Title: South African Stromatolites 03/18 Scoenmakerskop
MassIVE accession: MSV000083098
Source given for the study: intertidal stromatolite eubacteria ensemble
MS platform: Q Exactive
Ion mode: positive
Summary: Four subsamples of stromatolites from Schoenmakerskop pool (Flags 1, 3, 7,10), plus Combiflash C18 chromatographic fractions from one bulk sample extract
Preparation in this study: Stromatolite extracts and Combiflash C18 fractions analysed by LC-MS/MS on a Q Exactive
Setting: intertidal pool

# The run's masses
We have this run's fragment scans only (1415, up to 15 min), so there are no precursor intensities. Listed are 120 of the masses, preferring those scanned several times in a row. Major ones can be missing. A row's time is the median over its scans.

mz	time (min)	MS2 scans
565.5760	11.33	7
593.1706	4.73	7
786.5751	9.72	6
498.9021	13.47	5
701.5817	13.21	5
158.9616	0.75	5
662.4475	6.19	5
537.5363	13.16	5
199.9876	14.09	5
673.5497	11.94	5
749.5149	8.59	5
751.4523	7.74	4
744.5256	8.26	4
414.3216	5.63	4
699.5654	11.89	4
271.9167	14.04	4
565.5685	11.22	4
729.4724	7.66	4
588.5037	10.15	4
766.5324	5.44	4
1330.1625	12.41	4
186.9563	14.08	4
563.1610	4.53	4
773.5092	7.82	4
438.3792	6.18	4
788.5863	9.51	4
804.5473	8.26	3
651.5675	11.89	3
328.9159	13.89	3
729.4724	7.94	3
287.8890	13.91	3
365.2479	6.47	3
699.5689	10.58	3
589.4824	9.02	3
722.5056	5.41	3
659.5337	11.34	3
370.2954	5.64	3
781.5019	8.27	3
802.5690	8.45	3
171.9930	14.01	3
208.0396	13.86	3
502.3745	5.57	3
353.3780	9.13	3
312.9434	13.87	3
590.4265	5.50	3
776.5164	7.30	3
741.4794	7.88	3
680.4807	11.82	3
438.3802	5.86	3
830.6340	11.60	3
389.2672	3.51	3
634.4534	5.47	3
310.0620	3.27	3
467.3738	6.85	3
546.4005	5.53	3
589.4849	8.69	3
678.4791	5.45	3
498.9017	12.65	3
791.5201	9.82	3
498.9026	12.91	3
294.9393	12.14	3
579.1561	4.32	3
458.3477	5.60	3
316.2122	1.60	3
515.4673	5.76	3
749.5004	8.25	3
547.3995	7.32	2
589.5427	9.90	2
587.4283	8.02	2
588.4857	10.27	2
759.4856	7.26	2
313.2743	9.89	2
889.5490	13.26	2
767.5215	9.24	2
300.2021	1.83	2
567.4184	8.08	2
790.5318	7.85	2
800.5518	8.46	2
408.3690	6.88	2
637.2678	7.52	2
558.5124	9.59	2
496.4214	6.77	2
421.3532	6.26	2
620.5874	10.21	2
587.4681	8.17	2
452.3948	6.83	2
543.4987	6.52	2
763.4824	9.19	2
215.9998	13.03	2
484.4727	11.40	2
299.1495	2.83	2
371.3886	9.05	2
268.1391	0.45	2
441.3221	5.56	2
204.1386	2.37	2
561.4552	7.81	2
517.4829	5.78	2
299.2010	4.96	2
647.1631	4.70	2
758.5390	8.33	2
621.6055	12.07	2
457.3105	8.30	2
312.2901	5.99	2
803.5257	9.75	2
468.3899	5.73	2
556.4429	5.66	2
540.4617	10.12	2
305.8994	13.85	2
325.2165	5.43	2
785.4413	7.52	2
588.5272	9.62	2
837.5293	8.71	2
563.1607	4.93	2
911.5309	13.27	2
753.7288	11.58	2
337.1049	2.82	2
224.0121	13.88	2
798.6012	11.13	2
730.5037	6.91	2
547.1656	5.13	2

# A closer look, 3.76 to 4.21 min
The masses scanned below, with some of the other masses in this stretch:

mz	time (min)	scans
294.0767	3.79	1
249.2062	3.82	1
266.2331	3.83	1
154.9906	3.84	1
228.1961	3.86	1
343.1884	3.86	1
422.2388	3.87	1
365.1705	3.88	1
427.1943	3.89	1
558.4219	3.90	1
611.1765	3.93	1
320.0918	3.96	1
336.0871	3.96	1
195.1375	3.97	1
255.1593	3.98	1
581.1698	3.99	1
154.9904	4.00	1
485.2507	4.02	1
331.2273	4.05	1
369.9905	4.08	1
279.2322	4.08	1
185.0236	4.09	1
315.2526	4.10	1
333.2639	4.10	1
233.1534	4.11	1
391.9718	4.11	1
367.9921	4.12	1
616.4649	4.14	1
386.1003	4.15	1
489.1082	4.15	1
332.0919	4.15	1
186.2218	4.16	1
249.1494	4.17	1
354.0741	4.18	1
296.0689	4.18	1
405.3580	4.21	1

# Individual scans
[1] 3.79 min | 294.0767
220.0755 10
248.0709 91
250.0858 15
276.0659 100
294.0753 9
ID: Ion C17H12NO4+, likely [M+H]+ of C17H11NO4; structure open. Estimated probability 0.95.
Peak formulas, by exact mass: 220.0755 C15H10NO+ | 248.0709 C16H10NO2+ | 250.0858 C16H12NO2+ | 276.0659 C17H10NO3+ | 294.0753 C17H12NO4+ precursor
Candidates for C17H11NO4 [M+H]+, with the chance of each: 0.06 2-[(3,4-dioxonaphthalen-1-yl)amino]benzoic acid, O=C1C=C(Nc2ccccc2C(=O)O)c2ccccc2C1=O | 0.04 3-phenylquinoline-2,4-dicarboxylic acid, O=C(O)c1nc2ccccc2c(C(=O)O)c1-c1ccccc1 | 0.04 1-hydroxy-4-oxo-3-phenyliminonaphthalene-2-carboxylic acid, O=C(O)C1=C(O)c2ccccc2C(=O)C1=Nc1ccccc1 | 0.03 2-[(1,4-dioxonaphthalen-2-yl)amino]benzoic acid, O=C(O)c1ccccc1NC1=CC(=O)c2ccccc2C1=O | 0.83 something else

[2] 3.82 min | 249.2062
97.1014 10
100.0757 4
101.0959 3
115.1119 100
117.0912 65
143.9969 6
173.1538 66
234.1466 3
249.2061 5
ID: Ion C13H29O4+, likely [M+H]+ of C13H28O4; structure open. Estimated probability 0.99.
Peak formulas, by exact mass: 97.1014 C7H13+ | 115.1119 C7H15O+ | 117.0912 C6H13O2+ | 173.1538 C10H21O2+ | 249.2061 C13H29O4+ precursor

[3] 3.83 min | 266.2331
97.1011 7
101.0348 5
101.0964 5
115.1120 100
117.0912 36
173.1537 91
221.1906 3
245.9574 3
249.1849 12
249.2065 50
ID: Appears at about the same time as scan 2, and the two masses fit one molecule, C13H28O4, as [M+H]+ there and [M+NH4]+ here. Tentatively Tri(propylene glycol) butyl ether, CCCCOCC(C)OCC(C)OCC(C)O (C13H28O4, [M+NH4]+). Estimated probability 0.58.
Peak formulas, by exact mass: 97.1011 C7H13+ | 101.0964 C6H13O+ | 115.1120 C7H15O+ | 117.0912 C6H13O2+ | 173.1537 C10H21O2+ | 249.2065 C13H29O4+
Candidates for C13H28O4 [M+NH4]+, with the chance of each: 0.58 Tri(propylene glycol) butyl ether, CCCCOCC(C)OCC(C)OCC(C)O | 0.08 3-[3-(3-butoxypropoxy)propoxy]propan-1-ol, CCCCOCCCOCCCOCCCO | 0.34 something else

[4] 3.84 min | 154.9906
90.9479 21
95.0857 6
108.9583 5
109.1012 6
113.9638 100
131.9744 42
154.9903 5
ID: Likely iron adduct ion: FeC4H7N2O+. Estimated probability 0.92.

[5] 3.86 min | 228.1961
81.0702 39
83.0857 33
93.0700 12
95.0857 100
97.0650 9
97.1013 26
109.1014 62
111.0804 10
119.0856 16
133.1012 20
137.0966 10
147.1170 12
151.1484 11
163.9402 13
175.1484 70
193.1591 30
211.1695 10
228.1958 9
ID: Composition C13H26NO2+; not identified further. Estimated probability 1.00. Class: Fatty Acyls.
Peak formulas, by exact mass: 81.0702 C6H9+ | 83.0857 C6H11+ | 93.0700 C7H9+ | 95.0857 C7H11+ | 97.0650 C6H9O+ | 97.1013 C7H13+ | 109.1014 C8H13+ | 111.0804 C7H11O+ | 119.0856 C9H11+ | 133.1012 C10H13+ | 147.1170 C11H15+ | 151.1484 C11H19+ | 175.1484 C13H19+ | 193.1591 C13H21O+ | 211.1695 C13H23O2+ | 228.1958 C13H26NO2+ precursor

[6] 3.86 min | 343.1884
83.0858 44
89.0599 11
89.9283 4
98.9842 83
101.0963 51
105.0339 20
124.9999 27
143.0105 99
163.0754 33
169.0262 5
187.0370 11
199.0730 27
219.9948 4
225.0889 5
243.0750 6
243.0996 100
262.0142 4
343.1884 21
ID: Tentatively bis(2-butoxyethyl) 2-hydroxyethyl phosphate, CCCCOCCOP(=O)(OCCO)OCCOCCCC (C14H31O7P, [M+H]+). Estimated probability 0.63. Class: Organic phosphoric acids and derivatives.
Peak formulas, by exact mass: 83.0858 C6H11+ | 89.0599 C4H9O2+ | 98.9842 H4O4P+ | 101.0963 C6H13O+ | 105.0339 C7H5O+ | 124.9999 C2H6O4P+ | 143.0105 C2H8O5P+ | 163.0754 C10H11O2+ | 169.0262 C4H10O5P+ | 187.0370 C4H12O6P+ | 199.0730 C6H16O5P+ | 225.0889 C8H18O5P+ | 243.0996 C8H20O6P+ | 343.1884 C14H32O7P+ precursor
Candidates for C14H31O7P [M+H]+, with the chance of each: 0.63 bis(2-butoxyethyl) 2-hydroxyethyl phosphate, CCCCOCCOP(=O)(OCCO)OCCOCCCC | 0.05 CCCCOCCOCCOP(=O)(O)OCCOCCCC (in silico) | 0.32 something else

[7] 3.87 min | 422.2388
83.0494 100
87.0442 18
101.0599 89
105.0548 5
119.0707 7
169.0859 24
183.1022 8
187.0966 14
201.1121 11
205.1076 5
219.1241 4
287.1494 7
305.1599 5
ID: Ion C19H36NO9+, likely [M+NH4]+ of C19H32O9; structure open. Estimated probability 0.98.
Peak formulas, by exact mass: 83.0494 C5H7O+ | 87.0442 C4H7O2+ | 101.0599 C5H9O2+ | 105.0548 C4H9O3+ | 119.0707 C5H11O3+ | 169.0859 C9H13O3+ | 183.1022 C10H15O3+ | 187.0966 C9H15O4+ | 201.1121 C10H17O4+ | 205.1076 C9H17O5+ | 287.1494 C14H23O6+ | 305.1599 C14H25O7+

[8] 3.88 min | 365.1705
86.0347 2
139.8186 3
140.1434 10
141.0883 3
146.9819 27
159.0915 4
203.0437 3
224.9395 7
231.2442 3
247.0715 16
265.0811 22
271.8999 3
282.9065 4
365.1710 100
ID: Appears at about the same time as scan 6, and together they fit one molecule, C14H31O7P, as [M+H]+ there and [M+Na]+ here. Tentatively bis(2-butoxyethyl) 2-hydroxyethyl phosphate, CCCCOCCOP(=O)(OCCO)OCCOCCCC (C14H31O7P, [M+Na]+). Estimated probability 0.67. Class: Organic phosphoric acids and derivatives. This scan alone may not settle the call.
Peak formulas, by exact mass: 141.0883 C6H14NaO2+ | 146.9819 C2H5NaO4P+ | 203.0437 C6H13NaO4P+ | 247.0715 C8H17NaO5P+ | 265.0811 C8H19NaO6P+ | 365.1710 C14H31NaO7P+ precursor
Candidates for C14H31O7P [M+Na]+, with the chance of each: 0.67 bis(2-butoxyethyl) 2-hydroxyethyl phosphate, CCCCOCCOP(=O)(OCCO)OCCOCCCC | 0.33 something else

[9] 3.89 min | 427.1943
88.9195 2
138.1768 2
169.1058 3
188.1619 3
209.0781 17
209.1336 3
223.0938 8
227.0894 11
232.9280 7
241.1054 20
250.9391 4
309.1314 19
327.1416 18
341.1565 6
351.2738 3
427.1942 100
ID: Comes out with scan 7, and together they fit one molecule, C19H32O9, as [M+NH4]+ there and [M+Na]+ here. So this ion is probably C19H32NaO9+.
Peak formulas, by exact mass: 209.0781 C9H14NaO4+ | 209.1336 C16H17+ | 223.0938 C10H16NaO4+ | 227.0894 C9H16NaO5+ | 241.1054 C10H18NaO5+ | 309.1314 C14H22NaO6+ | 327.1416 C14H24NaO7+ | 341.1565 C15H26NaO7+ | 427.1942 C19H32NaO9+ precursor

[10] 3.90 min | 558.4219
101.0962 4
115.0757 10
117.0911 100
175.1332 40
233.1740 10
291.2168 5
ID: Tentatively PPG (9), CC(O)COC(C)COC(C)COC(C)COC(C)COC(C)COC(C)COC(C)COC(C)CO (C27H56O10, [M+NH4]+). Estimated probability 0.67. Class: Organooxygen compounds.
Peak formulas, by exact mass: 115.0757 C6H11O2+ | 117.0911 C6H13O2+ | 175.1332 C9H19O3+ | 233.1740 C12H25O4+ | 291.2168 C15H31O5+
Candidates for C27H56O10 [M+NH4]+, with the chance of each: 0.67 PPG (9), CC(O)COC(C)COC(C)COC(C)COC(C)COC(C)COC(C)COC(C)COC(C)CO | 0.33 something else

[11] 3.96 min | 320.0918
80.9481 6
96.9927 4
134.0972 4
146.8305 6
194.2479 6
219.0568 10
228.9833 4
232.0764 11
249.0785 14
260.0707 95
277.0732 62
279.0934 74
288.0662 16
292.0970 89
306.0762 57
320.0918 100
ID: Composition C19H14NO4+; not identified further. Estimated probability 1.00.
Peak formulas, by exact mass: 96.9927 C4HO3+ | 232.0764 C16H10NO+ | 249.0785 C16H11NO2+• | 260.0707 C17H10NO2+ | 277.0732 C17H11NO3+• | 288.0662 C18H10NO3+ | 292.0970 C18H14NO3+ | 306.0762 C18H12NO4+ | 320.0918 C19H14NO4+ precursor

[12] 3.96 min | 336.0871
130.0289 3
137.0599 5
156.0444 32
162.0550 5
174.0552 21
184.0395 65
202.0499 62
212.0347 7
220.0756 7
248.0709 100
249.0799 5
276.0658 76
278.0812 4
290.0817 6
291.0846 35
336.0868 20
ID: Composition C19H14NO5+; not identified further. Estimated probability 0.99.
Peak formulas, by exact mass: 156.0444 C10H6NO+ | 162.0550 C9H8NO2+ | 174.0552 C10H8NO2+ | 184.0395 C11H6NO2+ | 202.0499 C11H8NO3+ | 220.0756 C15H10NO+ | 248.0709 C16H10NO2+ | 276.0658 C17H10NO3+ | 290.0817 C18H12NO3+ | 336.0868 C19H14NO5+ precursor

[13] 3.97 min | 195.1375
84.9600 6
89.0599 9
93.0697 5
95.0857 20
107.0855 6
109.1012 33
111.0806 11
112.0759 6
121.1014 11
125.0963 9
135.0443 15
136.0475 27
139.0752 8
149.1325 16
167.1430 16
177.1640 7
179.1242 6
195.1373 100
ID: Composition C12H19O2+; not identified further. Estimated probability 1.00.
Peak formulas, by exact mass: 93.0697 C7H9+ | 95.0857 C7H11+ | 107.0855 C8H11+ | 109.1012 C8H13+ | 111.0806 C7H11O+ | 121.1014 C9H13+ | 125.0963 C8H13O+ | 139.0752 C8H11O2+ | 149.1325 C11H17+ | 167.1430 C11H19O+ | 195.1373 C12H19O2+ precursor

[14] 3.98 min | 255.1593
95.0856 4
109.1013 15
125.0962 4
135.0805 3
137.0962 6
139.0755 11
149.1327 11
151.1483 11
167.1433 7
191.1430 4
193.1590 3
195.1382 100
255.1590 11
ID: Composition C14H23O4+; not identified further. Estimated probability 0.99.
Peak formulas, by exact mass: 109.1013 C8H13+ | 125.0962 C8H13O+ | 137.0962 C9H13O+ | 139.0755 C8H11O2+ | 149.1327 C11H17+ | 151.1483 C11H19+ | 167.1433 C11H19O+ | 195.1382 C12H19O2+ | 255.1590 C14H23O4+ precursor

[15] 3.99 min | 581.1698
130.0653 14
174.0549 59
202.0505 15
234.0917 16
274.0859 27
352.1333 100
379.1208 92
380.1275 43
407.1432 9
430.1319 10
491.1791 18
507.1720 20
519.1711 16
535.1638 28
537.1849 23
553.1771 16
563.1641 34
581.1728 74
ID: Best ion formula, uncertain: C28H29N4O8S+. Estimated probability 0.58.
Peak formulas, by exact mass: 130.0653 C9H8N+ | 174.0549 C10H8NO2+ | 202.0505 C11H8NO3+ | 407.1432 C23H23N2O3S+ | 430.1319 C22H24NO6S+ | 519.1711 C27H27N4O5S+ | 535.1638 C27H27N4O6S+ | 553.1771 C27H29N4O7S+ | 581.1728 C28H29N4O8S+ precursor
Candidates for C28H28N4O8S [M+H]+, with the chance of each: 0.18 CCOC(=O)COc1cccc(-c2nc(NS(=O)(=O)c3ccc(C)cn3)c(Oc3ccccc3OC)c(OC)n2)c1 | 0.82 something else

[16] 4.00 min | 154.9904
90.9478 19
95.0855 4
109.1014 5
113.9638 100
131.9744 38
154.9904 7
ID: Likely iron adduct ion: FeC4H7N2O+. Estimated probability 0.92.

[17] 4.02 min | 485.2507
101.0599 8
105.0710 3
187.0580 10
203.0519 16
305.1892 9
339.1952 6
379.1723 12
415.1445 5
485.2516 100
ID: Ion C26H38NaO7+, likely [M+Na]+ of C26H38O7; structure open. This scan alone may not settle the call. Estimated probability 0.88.
Peak formulas, by exact mass: 101.0599 C5H9O2+ | 105.0710 C8H9+ | 187.0580 C6H12NaO5+ | 203.0519 C6H12NaO6+ | 339.1952 C22H27O3+ | 379.1723 C18H28NaO7+ | 485.2516 C26H38NaO7+ precursor

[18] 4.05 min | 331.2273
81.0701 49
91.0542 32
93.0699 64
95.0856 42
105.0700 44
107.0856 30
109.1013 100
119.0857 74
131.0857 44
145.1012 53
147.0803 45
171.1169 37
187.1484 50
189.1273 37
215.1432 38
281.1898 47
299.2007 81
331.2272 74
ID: Level 3: related to the [M+H]+ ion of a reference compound, CCCCC=CC=CC1=C(C=CCCCCC(=O)O)CCC1=O, with +CH2 (+14.0157 Da). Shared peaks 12, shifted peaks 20. Ion C21H31O3+, neutral C21H30O3. The formula is firmer than the structure.
Peak formulas, by exact mass: 81.0701 C6H9+ | 91.0542 C7H7+ | 93.0699 C7H9+ | 95.0856 C7H11+ | 105.0700 C8H9+ | 107.0856 C8H11+ | 109.1013 C8H13+ | 119.0857 C9H11+ | 131.0857 C10H11+ | 145.1012 C11H13+ | 147.0803 C10H11O+ | 171.1169 C13H15+ | 189.1273 C13H17O+ | 215.1432 C15H19O+ | 281.1898 C20H25O+ | 299.2007 C20H27O2+ | 331.2272 C21H31O3+ precursor

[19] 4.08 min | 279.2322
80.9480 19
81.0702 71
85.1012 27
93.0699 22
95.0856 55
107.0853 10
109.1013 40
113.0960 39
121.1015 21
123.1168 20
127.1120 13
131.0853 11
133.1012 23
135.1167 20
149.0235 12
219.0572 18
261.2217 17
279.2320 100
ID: Composition C18H31O2+; not identified further. Estimated probability 1.00.
Peak formulas, by exact mass: 81.0702 C6H9+ | 85.1012 C6H13+ | 93.0699 C7H9+ | 95.0856 C7H11+ | 107.0853 C8H11+ | 109.1013 C8H13+ | 113.0960 C7H13O+ | 121.1015 C9H13+ | 123.1168 C9H15+ | 127.1120 C8H15O+ | 131.0853 C10H11+ | 133.1012 C10H13+ | 135.1167 C10H15+ | 261.2217 C18H29O+ | 279.2320 C18H31O2+ precursor

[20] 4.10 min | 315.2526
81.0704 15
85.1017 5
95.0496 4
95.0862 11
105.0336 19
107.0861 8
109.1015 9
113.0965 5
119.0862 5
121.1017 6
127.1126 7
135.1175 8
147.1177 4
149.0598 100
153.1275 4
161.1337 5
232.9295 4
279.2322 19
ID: Composition C18H35O4+; not identified further.

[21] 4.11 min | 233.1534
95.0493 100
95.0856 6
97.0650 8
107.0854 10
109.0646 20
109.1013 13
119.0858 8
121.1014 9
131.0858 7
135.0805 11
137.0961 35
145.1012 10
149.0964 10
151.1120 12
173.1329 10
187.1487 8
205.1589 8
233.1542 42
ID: Composition C15H21O2+; not identified further. Estimated probability 1.00.
Peak formulas, by exact mass: 95.0493 C6H7O+ | 95.0856 C7H11+ | 97.0650 C6H9O+ | 107.0854 C8H11+ | 109.0646 C7H9O+ | 109.1013 C8H13+ | 119.0858 C9H11+ | 121.1014 C9H13+ | 131.0858 C10H11+ | 135.0805 C9H11O+ | 137.0961 C9H13O+ | 145.1012 C11H13+ | 149.0964 C10H13O+ | 151.1120 C10H15O+ | 173.1329 C13H17+ | 187.1487 C14H19+ | 205.1589 C14H21O+ | 233.1542 C15H21O2+ precursor

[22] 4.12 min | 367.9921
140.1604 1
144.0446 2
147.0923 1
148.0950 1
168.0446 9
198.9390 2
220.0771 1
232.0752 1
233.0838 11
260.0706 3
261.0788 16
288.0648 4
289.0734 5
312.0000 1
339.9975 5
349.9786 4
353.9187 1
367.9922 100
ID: Ion C18H11BrNO3+, likely [M+H]+ of C18H10BrNO3; structure open. Estimated probability 1.00.
Peak formulas, by exact mass: 144.0446 C9H6NO+ | 168.0446 C11H6NO+ | 198.9390 C7H4BrO2+ | 232.0752 C16H10NO+ | 233.0838 C16H11NO+• | 260.0706 C17H10NO2+ | 261.0788 C17H11NO2+• | 289.0734 C18H11NO3+• | 339.9975 C17H11BrNO2+ | 367.9922 C18H11BrNO3+ precursor
Candidates for C18H10BrNO3 [M+H]+, with the chance of each: 0.18 3-[(6-bromo-4-oxochromen-3-yl)methylidene]-1H-indol-2-one, O=C1Nc2ccccc2C1=Cc1coc2ccc(Br)cc2c1=O | 0.12 5-bromo-2-(3-hydroxyquinolin-2-yl)indene-1,3-dione, O=C1c2ccc(Br)cc2C(=O)C1c1nc2ccccc2cc1O | 0.03 C.I. Disperse Yellow 64, O=C1c2ccccc2C(=O)C1c1nc2ccccc2c(Br)c1O | 0.67 something else

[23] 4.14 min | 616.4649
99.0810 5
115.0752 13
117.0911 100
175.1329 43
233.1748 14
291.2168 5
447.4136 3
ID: [M+NH4]+ of C30H62O11: PPG (10), CC(O)COC(C)COC(C)COC(C)COC(C)COC(C)COC(C)COC(C)COC(C)COC(C)CO, or an isomer much like it. Estimated probability 0.94. Class: Organooxygen compounds.
Peak formulas, by exact mass: 99.0810 C6H11O+ | 115.0752 C6H11O2+ | 117.0911 C6H13O2+ | 175.1329 C9H19O3+ | 233.1748 C12H25O4+ | 291.2168 C15H31O5+
Candidates for C30H62O11 [M+NH4]+, with the chance of each: 0.48 PPG (10), CC(O)COC(C)COC(C)COC(C)COC(C)COC(C)COC(C)COC(C)COC(C)COC(C)CO | 0.10 CC(O)COC(C)COC(C)COC(C)COC(C)COCC(C)OCC(C)OCC(C)OCC(C)OCC(C)O | 0.42 something else

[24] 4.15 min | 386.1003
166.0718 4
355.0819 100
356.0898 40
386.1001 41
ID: Losses from the precursor: CH2O to 356.0898. Ranked ion formulas (unconfirmed): C16H21NO8P+ 0.81. Under C16H21NO8P+: assigned ions: 356.0898 C15H19NO7P+, 166.0718 C5H12NO5+. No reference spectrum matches.

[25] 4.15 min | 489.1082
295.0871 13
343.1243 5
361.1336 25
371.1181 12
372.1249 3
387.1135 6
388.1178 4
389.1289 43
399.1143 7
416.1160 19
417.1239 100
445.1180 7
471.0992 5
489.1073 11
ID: Ranked ion formulas (unconfirmed): C29H17N2O6+ 0.54. If right, neutral C29H16N2O6, [M+H]+. Under C29H17N2O6+: assigned product ions: 471.0992 C29H15N2O5+, 445.1180 C28H17N2O4+, 417.1239 C27H17N2O3+, 399.1143 C27H15N2O2+, 389.1289 C26H17N2O2+, 387.1135 C26H15N2O2+, 371.1181 C26H15N2O+, 343.1243 C25H15N2+, 295.0871 C20H11N2O+. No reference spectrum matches.

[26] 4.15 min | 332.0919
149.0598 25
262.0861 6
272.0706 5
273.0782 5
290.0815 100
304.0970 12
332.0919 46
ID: Best ion formula, uncertain: C20H14NO4+. Estimated probability 0.78.
Peak formulas, by exact mass: 262.0861 C17H12NO2+ | 272.0706 C18H10NO2+ | 290.0815 C18H12NO3+ | 304.0970 C19H14NO3+ | 332.0919 C20H14NO4+ precursor

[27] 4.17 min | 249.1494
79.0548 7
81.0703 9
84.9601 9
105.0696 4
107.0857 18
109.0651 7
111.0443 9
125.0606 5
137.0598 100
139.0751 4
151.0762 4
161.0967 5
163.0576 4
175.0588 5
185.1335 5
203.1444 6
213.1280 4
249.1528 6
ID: Ion C15H21O3+, likely [M+H]+ of C15H20O3; structure open. Estimated probability 0.84.
Peak formulas, by exact mass: 79.0548 C6H7+ | 81.0703 C6H9+ | 107.0857 C8H11+ | 109.0651 C7H9O+ | 111.0443 C6H7O2+ | 125.0606 C7H9O2+ | 137.0598 C8H9O2+ | 139.0751 C8H11O2+ | 151.0762 C9H11O2+ | 161.0967 C11H13O+ | 185.1335 C14H17+

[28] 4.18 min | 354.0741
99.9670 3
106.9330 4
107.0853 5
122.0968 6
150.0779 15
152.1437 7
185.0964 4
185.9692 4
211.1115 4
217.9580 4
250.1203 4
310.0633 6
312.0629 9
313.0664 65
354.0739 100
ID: Best ion formula, uncertain: C20H13NNaO4+. This ion alone may not settle the call.

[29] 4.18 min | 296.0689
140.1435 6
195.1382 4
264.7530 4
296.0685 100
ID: Composition C18H11NNaO2+; not identified further. This ion alone may not settle the call.

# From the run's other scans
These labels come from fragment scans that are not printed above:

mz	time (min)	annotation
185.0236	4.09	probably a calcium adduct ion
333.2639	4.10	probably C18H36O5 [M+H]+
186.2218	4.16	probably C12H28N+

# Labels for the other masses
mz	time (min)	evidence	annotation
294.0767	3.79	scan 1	probably C17H11NO4 [M+H]+
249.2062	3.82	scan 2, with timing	probably [M+H]+ of the molecule that gives 266.2331 (tentatively Tri(propylene glycol) butyl ether), usually a lab contaminant
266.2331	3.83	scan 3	tentatively Tri(propylene glycol) butyl ether, C13H28O4 [M+NH4]+, usually a lab contaminant
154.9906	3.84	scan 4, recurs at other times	probably an iron adduct ion (perhaps background, or a peak's tail)
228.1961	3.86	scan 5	C13H26NO2+
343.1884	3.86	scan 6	tentatively bis(2-butoxyethyl) 2-hydroxyethyl phosphate, C14H31O7P [M+H]+, usually a lab contaminant
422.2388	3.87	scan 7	probably C19H32O9 [M+NH4]+
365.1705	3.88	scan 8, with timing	probably [M+Na]+ of the molecule that gives 343.1884 (tentatively bis(2-butoxyethyl) 2-hydroxyethyl phosphate), usually a lab contaminant
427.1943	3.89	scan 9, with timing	probably [M+Na]+ of the molecule that gives 422.2388 (C19H32O9)
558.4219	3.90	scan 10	tentatively PPG (9), C27H56O10 [M+NH4]+, usually a lab contaminant
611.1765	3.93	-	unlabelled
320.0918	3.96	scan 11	C19H14NO4+
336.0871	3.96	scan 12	C19H14NO5+
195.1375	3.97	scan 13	C12H19O2+
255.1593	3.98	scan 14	C14H23O4+
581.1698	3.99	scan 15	tentatively C28H29N4O8S+
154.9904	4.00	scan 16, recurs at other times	probably an iron adduct ion (perhaps background, or a peak's tail)
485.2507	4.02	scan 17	probably C26H38O7 [M+Na]+
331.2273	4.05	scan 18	probably C21H30O3 [M+H]+
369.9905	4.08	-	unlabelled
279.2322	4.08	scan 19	C18H31O2+
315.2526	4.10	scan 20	probably C18H35O4+
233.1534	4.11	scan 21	C15H21O2+
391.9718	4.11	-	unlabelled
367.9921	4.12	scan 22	probably C18H10BrNO3 [M+H]+
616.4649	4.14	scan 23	PPG (10) or an isomer, C30H62O11 [M+NH4]+, usually a lab contaminant
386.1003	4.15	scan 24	unlabelled
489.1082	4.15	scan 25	unlabelled
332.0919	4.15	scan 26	tentatively C20H14NO4+
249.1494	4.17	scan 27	probably C15H20O3 [M+H]+
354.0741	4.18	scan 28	tentatively C20H13NNaO4+
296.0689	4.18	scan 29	probably C18H11NNaO2+
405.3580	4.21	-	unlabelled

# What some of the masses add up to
- At 3.83 min, 2 masses probably come from one molecule, tentatively Tri(propylene glycol) butyl ether (C13H28O4), usually a lab contaminant: 266.2331 [M+NH4]+ and 249.2062 [M+H]+.
- At 3.86 min, 2 masses probably come from one molecule, tentatively bis(2-butoxyethyl) 2-hydroxyethyl phosphate (C14H31O7P), usually a lab contaminant: 343.1884 [M+H]+ and 365.1705 [M+Na]+.
- At 3.87 min, 2 masses probably come from one molecule, C19H32O9: 422.2388 [M+NH4]+ and 427.1943 [M+Na]+.